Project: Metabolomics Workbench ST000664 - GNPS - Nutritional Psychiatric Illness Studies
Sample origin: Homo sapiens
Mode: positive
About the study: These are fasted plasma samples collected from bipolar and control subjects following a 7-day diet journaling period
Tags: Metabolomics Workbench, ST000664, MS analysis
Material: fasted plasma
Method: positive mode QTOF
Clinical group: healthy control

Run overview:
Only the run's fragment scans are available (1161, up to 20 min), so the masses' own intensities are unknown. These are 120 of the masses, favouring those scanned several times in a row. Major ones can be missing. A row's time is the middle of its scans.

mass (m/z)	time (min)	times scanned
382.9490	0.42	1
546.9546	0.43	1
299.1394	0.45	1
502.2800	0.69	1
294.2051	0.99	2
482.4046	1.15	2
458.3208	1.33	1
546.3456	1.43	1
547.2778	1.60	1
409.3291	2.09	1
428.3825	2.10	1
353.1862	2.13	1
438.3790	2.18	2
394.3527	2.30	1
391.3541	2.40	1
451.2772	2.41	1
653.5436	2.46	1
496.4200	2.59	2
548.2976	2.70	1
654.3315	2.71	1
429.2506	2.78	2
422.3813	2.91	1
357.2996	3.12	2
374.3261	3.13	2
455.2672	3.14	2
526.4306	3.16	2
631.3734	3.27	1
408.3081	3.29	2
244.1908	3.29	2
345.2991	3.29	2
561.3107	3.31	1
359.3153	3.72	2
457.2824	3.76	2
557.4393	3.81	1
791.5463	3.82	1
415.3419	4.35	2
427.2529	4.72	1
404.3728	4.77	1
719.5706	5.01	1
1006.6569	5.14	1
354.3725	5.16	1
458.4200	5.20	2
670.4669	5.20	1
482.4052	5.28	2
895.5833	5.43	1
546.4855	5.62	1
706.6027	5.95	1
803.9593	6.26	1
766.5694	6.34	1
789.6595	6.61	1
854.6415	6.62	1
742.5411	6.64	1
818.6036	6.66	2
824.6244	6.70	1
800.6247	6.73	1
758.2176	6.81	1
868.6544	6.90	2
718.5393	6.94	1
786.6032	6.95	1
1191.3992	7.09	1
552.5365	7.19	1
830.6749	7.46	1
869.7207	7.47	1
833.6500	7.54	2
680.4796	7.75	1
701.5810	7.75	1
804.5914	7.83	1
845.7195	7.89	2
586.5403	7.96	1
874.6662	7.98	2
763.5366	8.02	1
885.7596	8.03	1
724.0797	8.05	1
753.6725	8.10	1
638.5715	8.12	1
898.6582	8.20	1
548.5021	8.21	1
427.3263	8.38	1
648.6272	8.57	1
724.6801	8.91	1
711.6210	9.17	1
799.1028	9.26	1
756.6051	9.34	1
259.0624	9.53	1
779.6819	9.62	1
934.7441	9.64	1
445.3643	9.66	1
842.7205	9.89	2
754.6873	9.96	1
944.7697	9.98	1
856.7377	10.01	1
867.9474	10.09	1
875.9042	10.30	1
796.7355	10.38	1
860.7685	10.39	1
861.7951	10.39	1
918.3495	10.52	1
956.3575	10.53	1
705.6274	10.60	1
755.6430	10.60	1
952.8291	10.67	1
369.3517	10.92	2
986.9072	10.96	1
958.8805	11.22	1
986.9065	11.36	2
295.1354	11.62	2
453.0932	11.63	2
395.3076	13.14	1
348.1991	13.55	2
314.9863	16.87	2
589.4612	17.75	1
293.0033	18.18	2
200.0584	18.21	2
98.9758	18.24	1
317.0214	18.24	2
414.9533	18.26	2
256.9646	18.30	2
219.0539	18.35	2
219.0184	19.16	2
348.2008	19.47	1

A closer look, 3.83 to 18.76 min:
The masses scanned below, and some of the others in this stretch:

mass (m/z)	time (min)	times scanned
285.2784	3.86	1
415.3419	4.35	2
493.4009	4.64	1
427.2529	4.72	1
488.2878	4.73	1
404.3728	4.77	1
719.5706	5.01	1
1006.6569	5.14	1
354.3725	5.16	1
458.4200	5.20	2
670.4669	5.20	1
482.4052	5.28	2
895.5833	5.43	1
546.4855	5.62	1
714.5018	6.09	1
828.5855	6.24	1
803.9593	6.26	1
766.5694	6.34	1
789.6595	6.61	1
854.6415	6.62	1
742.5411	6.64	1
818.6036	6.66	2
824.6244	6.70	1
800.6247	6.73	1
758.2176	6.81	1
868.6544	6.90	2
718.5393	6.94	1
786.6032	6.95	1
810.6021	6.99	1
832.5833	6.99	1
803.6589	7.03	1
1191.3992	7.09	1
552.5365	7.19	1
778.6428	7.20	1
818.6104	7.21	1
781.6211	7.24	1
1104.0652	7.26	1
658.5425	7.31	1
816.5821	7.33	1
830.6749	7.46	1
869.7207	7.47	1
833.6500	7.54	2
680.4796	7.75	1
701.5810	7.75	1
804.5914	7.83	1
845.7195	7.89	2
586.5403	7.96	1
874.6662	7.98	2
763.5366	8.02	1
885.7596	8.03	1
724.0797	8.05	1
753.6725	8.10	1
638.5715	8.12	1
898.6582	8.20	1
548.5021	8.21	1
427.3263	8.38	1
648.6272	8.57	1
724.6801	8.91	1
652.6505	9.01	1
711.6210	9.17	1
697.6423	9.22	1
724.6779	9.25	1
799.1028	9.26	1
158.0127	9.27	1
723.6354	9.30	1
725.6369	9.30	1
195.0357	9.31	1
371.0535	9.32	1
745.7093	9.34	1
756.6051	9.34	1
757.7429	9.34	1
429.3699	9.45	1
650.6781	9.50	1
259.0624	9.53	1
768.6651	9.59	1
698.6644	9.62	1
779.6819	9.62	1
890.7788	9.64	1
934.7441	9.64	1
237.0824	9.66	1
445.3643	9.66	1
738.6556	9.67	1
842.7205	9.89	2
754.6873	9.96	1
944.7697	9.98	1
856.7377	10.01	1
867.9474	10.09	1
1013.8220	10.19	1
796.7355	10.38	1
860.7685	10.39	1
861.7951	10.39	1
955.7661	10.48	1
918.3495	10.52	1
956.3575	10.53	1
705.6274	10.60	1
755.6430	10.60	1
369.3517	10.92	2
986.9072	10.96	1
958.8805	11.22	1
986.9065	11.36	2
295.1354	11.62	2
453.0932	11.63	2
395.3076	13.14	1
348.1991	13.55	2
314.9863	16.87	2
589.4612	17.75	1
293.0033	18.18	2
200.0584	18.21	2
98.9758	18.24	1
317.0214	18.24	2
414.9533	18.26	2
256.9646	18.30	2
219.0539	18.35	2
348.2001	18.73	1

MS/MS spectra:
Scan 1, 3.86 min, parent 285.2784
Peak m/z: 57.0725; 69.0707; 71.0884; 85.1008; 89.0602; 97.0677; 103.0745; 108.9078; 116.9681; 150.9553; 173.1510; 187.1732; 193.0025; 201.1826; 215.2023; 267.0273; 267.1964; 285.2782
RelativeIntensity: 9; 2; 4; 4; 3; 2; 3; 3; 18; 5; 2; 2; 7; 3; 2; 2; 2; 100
The ion is C18H37O2+.

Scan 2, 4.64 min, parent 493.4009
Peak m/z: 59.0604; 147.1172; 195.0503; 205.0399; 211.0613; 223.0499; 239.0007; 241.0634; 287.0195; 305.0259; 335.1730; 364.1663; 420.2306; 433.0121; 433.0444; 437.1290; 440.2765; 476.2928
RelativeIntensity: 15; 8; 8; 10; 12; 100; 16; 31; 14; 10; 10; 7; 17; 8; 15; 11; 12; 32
By mass alone: 147.1172 C11H15+, 59.0604 C2H7N2+. No formula scored well. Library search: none.

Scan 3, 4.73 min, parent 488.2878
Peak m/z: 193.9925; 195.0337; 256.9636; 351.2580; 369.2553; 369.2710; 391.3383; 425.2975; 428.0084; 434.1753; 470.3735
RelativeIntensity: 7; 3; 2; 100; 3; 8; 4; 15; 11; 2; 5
Formula candidates: C21H48NO7P2+, score 0.11. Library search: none.

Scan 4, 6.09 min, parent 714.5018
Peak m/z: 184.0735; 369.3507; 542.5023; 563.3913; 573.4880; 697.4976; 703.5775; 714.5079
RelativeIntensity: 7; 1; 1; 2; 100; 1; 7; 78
Tentative composition C39H73NO8P+.
Assigned peaks:
714.5079 C39H73NO8P+ precursor
573.4880 C37H65O4+
184.0735 C5H15NO4P+

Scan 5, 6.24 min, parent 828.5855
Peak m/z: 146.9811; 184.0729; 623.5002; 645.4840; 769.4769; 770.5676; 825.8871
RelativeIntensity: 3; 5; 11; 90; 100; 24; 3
Tentative composition C47H84NNaO7P+. Another ion of the same compound would help confirm this.

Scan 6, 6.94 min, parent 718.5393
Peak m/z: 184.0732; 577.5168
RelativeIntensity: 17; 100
Tentative composition C39H77NO8P+.
Assigned peaks:
577.5168 C37H69O4+
184.0732 C5H15NO4P+

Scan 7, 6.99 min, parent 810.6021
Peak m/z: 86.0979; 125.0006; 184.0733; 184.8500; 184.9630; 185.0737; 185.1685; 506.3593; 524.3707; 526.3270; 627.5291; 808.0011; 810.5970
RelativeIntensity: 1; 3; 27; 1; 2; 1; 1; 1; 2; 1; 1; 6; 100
Level 3: PC 38:4 | C46H84NO8P | [M+H]+.
Assigned peaks:
810.5970 C46H85NO8P+ precursor
524.3707 C26H55NO7P+
184.0733 C5H15NO4P+
125.0006 C2H6O4P+

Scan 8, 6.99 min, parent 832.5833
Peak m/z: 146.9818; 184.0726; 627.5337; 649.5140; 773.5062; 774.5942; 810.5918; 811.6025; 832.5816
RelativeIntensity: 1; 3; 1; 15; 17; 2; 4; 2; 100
Appears at about the same time as scan 7, and together they fit one molecule, C46H84NO8P, as [M+H]+ there and [M+Na]+ here. That would make the ion C46H84NNaO8P+.
Assigned peaks:
832.5816 C46H84NNaO8P+ precursor
773.5062 C43H75NaO8P+ loss of C3H9N

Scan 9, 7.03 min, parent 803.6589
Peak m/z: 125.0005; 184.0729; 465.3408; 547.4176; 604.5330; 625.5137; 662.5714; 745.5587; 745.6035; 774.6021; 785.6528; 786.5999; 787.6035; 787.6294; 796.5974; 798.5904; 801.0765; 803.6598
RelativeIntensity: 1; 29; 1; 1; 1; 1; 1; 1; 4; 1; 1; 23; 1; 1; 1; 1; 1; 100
Ion C45H92N2O7P+, likely [M+H]+ of C45H91N2O7P; structure open.
Assigned peaks:
803.6598 C45H92N2O7P+ precursor
785.6528 C45H90N2O6P+ loss of H2O
184.0729 C5H15NO4P+

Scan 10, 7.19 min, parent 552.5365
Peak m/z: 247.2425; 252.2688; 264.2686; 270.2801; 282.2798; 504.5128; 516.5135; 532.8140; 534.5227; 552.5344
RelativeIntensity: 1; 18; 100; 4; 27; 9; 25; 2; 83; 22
[M+H]+ of Cer 18:1;O2/17:0, C35H69NO3 (rule-based lipid annotation). Double-bond positions are not determined.
Assigned peaks:
552.5344 C35H70NO3+ precursor
534.5227 C35H68NO2+ loss of H2O
516.5135 C35H66NO+ loss of 2 H2O
504.5128 C34H66NO+ loss of CH4O2
282.2798 C18H36NO+
270.2801 C17H36NO+
264.2686 C18H34N+
252.2688 C17H34N+

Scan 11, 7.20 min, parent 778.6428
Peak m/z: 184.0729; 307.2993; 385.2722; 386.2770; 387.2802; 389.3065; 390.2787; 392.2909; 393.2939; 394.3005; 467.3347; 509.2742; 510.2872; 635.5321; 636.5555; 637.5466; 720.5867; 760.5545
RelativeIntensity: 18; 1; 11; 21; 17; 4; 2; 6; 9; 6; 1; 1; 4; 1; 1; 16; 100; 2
A weak lead: SM 37:1;O3, C42H85N2O7P, [M+NH4]+. This scan alone may not settle the call.
Assigned peaks:
720.5867 C40H83NO7P+ loss of C2H6N2
386.2770 C16H41N3O5P+

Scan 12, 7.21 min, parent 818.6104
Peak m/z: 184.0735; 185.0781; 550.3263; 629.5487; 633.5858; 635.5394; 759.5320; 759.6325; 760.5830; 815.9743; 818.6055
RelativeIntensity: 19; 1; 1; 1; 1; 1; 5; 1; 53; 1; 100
Tentative composition C48H85NO7P+. This scan alone may not settle the call.

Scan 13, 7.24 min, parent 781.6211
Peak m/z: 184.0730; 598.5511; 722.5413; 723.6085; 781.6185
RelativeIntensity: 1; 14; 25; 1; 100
The ion is C43H87N2NaO6P+.

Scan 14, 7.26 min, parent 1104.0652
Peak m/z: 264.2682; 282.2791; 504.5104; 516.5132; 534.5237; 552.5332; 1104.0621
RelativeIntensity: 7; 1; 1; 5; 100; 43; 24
Appears at about the same time as scan 10, and together they fit one molecule, C35H69NO3, as [M+H]+ there and [2M+H]+ here. So this ion is probably C70H139N2O6+.

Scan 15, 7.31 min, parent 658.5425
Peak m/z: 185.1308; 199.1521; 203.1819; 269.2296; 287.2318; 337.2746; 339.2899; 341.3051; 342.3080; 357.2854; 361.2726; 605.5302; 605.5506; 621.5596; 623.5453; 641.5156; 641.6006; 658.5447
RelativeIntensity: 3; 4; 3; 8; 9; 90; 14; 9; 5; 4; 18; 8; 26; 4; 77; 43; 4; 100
Tentative composition C41H72NO5+.
Assigned peaks:
658.5447 C41H72NO5+ precursor
641.5156 C41H69O5+ loss of NH3
361.2726 C23H37O3+
341.3051 C21H41O3+
339.2899 C21H39O3+
337.2746 C21H37O3+

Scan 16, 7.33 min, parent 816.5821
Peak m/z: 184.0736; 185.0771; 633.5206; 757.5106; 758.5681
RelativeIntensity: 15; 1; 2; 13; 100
Tentative composition C46H84NNaO7P+. This scan alone may not settle the call.

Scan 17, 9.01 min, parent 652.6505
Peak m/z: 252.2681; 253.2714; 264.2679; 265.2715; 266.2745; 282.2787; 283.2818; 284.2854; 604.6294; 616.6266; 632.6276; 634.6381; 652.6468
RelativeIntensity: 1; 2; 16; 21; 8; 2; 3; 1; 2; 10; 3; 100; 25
The ion is C42H84NO3+. The selected precursor is its M+2 isotope peak.

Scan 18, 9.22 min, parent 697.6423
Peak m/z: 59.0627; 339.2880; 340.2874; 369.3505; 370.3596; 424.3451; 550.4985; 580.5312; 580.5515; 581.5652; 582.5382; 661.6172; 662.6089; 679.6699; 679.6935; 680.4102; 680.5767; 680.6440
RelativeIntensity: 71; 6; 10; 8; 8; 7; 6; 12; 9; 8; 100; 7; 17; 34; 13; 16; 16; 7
Neutral losses: H2O + NH3 to 662.6089. No formula scored well. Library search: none.

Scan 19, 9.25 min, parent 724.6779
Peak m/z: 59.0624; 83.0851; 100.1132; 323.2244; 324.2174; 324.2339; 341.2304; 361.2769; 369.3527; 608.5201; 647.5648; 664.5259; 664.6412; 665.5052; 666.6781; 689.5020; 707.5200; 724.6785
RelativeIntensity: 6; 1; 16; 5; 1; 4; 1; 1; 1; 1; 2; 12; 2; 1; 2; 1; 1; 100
By mass alone: 100.1132 C6H14N+, 83.0851 C6H11+. No formula scored well. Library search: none.

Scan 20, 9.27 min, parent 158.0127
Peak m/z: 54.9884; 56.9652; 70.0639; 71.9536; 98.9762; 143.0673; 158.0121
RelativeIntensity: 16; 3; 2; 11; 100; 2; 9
Reads as inorganic or metal-containing ion.

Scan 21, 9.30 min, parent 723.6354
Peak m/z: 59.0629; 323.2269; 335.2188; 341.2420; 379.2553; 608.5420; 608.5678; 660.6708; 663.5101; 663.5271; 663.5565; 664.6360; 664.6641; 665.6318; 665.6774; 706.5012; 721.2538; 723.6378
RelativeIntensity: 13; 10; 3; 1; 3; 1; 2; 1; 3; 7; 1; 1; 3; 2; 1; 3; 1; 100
Tentative composition C47H83N2O3+. Another ion of the same compound would help confirm this.

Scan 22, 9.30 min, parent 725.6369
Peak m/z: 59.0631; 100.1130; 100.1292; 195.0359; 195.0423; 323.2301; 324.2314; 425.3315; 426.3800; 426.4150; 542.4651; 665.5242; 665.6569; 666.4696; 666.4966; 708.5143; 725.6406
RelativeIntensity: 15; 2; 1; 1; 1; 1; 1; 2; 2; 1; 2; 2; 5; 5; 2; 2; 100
Tentative composition C43H85N2O6+. Another ion of the same compound would help confirm this.

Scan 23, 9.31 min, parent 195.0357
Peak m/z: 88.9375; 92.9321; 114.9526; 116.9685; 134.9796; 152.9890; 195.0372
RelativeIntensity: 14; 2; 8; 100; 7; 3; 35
Reads as inorganic or metal-containing ion.

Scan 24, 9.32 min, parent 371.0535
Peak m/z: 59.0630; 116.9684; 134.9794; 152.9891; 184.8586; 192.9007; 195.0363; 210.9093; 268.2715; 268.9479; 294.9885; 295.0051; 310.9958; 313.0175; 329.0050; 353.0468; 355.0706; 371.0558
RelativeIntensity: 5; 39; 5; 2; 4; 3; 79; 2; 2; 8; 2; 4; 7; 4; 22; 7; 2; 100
Reads as metal adduct ion.

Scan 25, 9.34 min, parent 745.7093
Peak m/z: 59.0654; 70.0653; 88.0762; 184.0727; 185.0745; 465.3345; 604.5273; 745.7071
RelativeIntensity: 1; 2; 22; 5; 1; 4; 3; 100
By mass alone: 88.0762 C4H10NO+, 70.0653 C4H8N+. No formula scored well. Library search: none.

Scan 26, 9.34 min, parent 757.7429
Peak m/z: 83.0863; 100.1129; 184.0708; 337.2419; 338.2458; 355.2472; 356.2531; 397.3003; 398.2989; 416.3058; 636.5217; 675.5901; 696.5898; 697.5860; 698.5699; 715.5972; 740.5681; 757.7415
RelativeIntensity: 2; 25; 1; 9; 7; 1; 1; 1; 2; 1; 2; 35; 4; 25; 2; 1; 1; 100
By mass alone: 100.1129 C6H14N+, 83.0863 C6H11+. No formula scored well. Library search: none.

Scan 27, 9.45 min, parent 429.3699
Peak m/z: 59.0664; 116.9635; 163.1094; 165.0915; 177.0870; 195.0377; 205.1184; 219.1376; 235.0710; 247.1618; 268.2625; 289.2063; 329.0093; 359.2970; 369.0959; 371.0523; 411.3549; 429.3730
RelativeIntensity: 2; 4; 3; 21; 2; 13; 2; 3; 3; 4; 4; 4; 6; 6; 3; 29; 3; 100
The ion is C29H49O2+. This scan alone may not settle the call.

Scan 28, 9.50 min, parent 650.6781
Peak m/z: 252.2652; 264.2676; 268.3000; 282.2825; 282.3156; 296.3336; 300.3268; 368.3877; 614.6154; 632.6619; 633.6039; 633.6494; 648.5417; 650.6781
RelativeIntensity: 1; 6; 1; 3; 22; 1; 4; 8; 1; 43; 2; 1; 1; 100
Ion C43H88NO2+, likely [M+H]+ of C43H87NO2; structure open.

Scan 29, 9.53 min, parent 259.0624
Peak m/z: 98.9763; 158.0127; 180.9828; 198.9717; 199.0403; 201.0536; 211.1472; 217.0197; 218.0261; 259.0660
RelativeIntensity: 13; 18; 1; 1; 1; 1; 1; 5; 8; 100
Likely iron adduct ion: FeC13H17NO+.

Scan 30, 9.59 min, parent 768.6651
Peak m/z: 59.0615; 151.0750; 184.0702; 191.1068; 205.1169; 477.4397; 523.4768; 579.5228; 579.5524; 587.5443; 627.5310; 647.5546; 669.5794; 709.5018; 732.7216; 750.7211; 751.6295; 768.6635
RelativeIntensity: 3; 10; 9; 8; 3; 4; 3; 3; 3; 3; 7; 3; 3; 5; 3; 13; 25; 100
By mass alone: 59.0615 C2H7N2+. No formula scored well. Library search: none.

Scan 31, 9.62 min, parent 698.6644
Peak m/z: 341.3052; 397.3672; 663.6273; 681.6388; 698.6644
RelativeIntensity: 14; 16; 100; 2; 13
Tentative composition C43H88NO5+.
Assigned peaks:
698.6644 C43H88NO5+ precursor
663.6273 C43H83O4+ loss of H2O + NH3
397.3672 C25H49O3+
341.3052 C21H41O3+

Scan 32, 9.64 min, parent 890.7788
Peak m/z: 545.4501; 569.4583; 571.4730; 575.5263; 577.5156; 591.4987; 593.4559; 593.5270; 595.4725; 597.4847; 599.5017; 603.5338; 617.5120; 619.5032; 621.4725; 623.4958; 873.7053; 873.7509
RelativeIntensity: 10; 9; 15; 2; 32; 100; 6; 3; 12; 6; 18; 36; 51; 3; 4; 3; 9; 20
Ion C55H104NO7+, likely [M+NH4]+ of C55H100O7; structure open. This scan alone may not settle the call.
Assigned peaks:
873.7509 C55H101O7+ loss of NH3
621.4725 C37H65O7+
617.5120 C39H69O5+
603.5338 C39H71O4+
591.4987 C37H67O5+

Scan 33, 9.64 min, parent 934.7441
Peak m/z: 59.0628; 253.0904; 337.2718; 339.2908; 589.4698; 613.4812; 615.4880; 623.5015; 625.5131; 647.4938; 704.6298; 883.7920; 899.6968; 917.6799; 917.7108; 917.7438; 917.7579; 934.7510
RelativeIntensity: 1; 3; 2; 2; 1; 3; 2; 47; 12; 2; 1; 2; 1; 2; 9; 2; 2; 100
Tentative composition C59H100NO7+.
Assigned peaks:
934.7510 C59H100NO7+ precursor
623.5015 C41H67O4+
613.4812 C39H65O5+

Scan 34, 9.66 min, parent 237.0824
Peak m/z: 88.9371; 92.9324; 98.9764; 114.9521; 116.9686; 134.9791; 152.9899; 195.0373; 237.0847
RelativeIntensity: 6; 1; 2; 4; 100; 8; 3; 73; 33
Reads as inorganic or metal-containing ion.

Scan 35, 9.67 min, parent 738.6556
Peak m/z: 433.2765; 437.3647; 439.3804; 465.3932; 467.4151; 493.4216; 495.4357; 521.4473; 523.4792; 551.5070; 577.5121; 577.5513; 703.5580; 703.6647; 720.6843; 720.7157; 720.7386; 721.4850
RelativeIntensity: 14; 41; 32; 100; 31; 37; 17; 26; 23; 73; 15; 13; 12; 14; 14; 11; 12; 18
Tentative composition C45H88NO6+.
Assigned peaks:
551.5070 C35H67O4+
521.4473 C32H59NO4+•
465.3932 C29H53O4+
439.3804 C27H51O4+
437.3647 C27H49O4+

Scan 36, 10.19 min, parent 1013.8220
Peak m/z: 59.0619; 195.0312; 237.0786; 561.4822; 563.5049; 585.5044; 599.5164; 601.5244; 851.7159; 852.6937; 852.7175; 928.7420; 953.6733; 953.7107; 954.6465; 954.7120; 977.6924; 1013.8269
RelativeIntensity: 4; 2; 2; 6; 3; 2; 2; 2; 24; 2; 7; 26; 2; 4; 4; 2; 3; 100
Tentative composition C65H109N2O6+. Another ion of the same compound would help confirm this.
Assigned peaks:
1013.8269 C65H109N2O6+ precursor
928.7420 C60H98NO6+ loss of C5H11N
851.7159 C55H95O6+
585.5044 C42H65O+
563.5049 C36H67O4+

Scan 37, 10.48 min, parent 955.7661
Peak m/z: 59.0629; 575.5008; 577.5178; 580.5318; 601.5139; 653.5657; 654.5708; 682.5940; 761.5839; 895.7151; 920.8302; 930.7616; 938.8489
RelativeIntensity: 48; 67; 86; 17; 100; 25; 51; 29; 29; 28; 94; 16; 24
Tentative composition C61H104NaO6+.
Assigned peaks:
930.7616 C59H103NaO6+•
895.7151 C58H96NaO5+ loss of C3H8O
682.5940 C45H78O4+•
601.5139 C37H70NaO4+

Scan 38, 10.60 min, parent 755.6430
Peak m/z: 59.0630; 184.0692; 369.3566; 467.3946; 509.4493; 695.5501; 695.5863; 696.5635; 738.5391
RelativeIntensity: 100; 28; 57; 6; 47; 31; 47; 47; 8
Tentative composition C44H88N2O5P+.

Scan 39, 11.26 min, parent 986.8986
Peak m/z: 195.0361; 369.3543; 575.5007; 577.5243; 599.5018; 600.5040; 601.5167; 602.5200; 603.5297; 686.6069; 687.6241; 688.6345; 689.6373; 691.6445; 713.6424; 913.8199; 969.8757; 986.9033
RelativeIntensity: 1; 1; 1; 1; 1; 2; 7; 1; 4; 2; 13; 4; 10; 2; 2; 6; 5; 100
Tentative composition C63H118NO6+. The selected precursor is its M+2 isotope peak.

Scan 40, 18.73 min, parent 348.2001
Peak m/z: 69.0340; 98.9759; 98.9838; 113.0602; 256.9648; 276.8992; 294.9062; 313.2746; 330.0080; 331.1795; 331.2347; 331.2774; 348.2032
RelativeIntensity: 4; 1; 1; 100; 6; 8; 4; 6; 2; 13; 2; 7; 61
[M+NH4]+ of C16H26O7, probably Tetraethylene glycol dimethacrylate, C=C(C)C(=O)OCCOCCOCCOCCOC(=O)C(=C)C.
Assigned peaks:
348.2032 C16H30NO7+ precursor
113.0602 C6H9O2+ (*CCOC(=O)C(=C)C)
69.0340 C4H5O+ (*C(=O)C(=C)C)
Possible structures for C16H26O7 [M+NH4]+ (probability):
Tetraethylene glycol dimethacrylate, C=C(C)C(=O)OCCOCCOCCOCCOC(=O)C(=C)C (0.72)
none of these (0.28)

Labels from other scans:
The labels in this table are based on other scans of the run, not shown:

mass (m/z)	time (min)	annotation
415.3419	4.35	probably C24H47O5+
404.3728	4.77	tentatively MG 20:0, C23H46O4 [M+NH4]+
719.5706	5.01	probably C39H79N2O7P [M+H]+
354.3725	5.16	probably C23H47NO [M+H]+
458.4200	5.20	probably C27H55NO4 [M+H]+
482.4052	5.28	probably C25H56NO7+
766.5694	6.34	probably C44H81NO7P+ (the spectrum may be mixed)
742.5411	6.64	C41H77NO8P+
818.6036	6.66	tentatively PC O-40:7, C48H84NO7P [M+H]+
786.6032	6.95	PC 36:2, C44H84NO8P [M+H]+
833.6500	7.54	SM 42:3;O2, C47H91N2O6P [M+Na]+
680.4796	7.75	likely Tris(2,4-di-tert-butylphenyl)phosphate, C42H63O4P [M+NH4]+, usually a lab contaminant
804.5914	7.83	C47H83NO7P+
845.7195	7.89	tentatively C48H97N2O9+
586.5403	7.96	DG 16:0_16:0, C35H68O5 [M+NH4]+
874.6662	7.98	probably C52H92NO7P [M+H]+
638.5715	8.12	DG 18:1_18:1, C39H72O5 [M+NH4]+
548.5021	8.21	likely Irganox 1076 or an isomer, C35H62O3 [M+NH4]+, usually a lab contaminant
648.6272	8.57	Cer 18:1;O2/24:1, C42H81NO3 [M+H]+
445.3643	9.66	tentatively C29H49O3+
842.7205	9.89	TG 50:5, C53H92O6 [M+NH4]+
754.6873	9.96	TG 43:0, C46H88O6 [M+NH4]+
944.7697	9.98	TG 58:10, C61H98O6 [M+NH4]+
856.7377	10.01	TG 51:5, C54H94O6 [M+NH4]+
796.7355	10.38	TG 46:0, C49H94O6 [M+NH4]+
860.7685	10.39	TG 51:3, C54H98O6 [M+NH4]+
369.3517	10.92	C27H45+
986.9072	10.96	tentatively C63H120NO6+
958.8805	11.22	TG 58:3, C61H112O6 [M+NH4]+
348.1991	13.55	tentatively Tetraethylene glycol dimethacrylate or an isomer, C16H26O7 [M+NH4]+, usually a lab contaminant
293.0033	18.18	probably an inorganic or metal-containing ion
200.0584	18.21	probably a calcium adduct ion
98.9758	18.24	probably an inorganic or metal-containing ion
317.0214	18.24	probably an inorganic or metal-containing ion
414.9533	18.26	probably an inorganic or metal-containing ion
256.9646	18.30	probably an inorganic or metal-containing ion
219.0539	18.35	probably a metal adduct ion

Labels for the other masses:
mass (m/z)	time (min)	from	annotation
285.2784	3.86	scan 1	probably C18H37O2+
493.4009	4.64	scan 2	not assigned
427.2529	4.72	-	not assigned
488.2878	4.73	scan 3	not assigned
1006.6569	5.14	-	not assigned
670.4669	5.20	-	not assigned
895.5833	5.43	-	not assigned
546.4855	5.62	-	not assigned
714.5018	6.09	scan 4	tentatively C39H73NO8P+
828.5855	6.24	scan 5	tentatively C47H84NNaO7P+
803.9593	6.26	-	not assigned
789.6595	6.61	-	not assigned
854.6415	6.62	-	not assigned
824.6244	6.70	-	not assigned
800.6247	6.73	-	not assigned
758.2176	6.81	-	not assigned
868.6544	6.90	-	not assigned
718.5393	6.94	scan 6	tentatively C39H77NO8P+
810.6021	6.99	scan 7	PC 38:4, C46H84NO8P [M+H]+
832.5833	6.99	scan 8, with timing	probably [M+Na]+ of the molecule that gives 810.6021 (PC 38:4)
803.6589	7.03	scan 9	probably C45H91N2O7P [M+H]+
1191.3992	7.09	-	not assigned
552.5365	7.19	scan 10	Cer 18:1;O2/17:0, C35H69NO3 [M+H]+
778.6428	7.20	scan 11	tentatively SM 37:1;O3, C42H85N2O7P [M+NH4]+
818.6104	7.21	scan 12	tentatively C48H85NO7P+
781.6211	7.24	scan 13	probably C43H87N2NaO6P+
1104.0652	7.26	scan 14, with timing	probably [2M+H]+ of the molecule that gives 552.5365 (Cer 18:1;O2/17:0)
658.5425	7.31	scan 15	tentatively C41H72NO5+
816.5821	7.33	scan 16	tentatively C46H84NNaO7P+
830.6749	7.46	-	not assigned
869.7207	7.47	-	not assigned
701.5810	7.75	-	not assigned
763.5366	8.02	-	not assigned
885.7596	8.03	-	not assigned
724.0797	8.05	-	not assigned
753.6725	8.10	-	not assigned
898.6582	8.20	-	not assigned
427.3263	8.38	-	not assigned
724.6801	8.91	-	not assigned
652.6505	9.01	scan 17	perhaps an isotope peak of C42H84NO3+
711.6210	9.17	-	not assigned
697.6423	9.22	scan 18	not assigned
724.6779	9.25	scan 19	not assigned
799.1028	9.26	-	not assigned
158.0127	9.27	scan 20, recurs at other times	probably an inorganic or metal-containing ion (perhaps background, or a peak's tail)
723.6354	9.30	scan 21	tentatively C47H83N2O3+
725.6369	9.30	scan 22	tentatively C43H85N2O6+
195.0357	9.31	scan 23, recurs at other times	probably an inorganic or metal-containing ion (perhaps background, or a peak's tail)
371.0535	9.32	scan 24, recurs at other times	probably a metal adduct ion (perhaps background, or a peak's tail)
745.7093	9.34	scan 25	not assigned
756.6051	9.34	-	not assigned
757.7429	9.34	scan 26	not assigned
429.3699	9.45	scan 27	probably C29H49O2+
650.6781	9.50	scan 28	probably C43H87NO2 [M+H]+
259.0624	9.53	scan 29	probably an iron adduct ion
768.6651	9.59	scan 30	not assigned
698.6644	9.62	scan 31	tentatively C43H88NO5+
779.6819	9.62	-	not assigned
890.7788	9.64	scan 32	probably C55H100O7 [M+NH4]+
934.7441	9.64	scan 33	tentatively C59H100NO7+
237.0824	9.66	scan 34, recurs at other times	probably an inorganic or metal-containing ion (perhaps background, or a peak's tail)
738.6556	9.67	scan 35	tentatively C45H88NO6+
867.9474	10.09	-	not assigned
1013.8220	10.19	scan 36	tentatively C65H109N2O6+
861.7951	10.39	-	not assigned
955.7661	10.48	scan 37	tentatively C61H104NaO6+
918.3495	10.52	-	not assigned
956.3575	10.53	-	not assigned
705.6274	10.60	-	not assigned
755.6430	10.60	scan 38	tentatively C44H88N2O5P+
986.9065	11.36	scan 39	perhaps an isotope peak of C63H118NO6+
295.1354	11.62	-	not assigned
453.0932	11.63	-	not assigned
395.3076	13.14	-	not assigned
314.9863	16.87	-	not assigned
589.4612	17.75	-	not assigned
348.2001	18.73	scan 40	likely Tetraethylene glycol dimethacrylate, C16H26O7 [M+NH4]+, usually a lab contaminant

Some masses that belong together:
- At 6.99 min, 2 masses probably come from one molecule, PC 38:4 (C46H84NO8P): 810.6021 [M+H]+ and 832.5833 [M+Na]+.
- At 7.19 min, 2 masses probably come from one molecule, Cer 18:1;O2/17:0 (C35H69NO3): 552.5365 [M+H]+ and 1104.0652 [2M+H]+.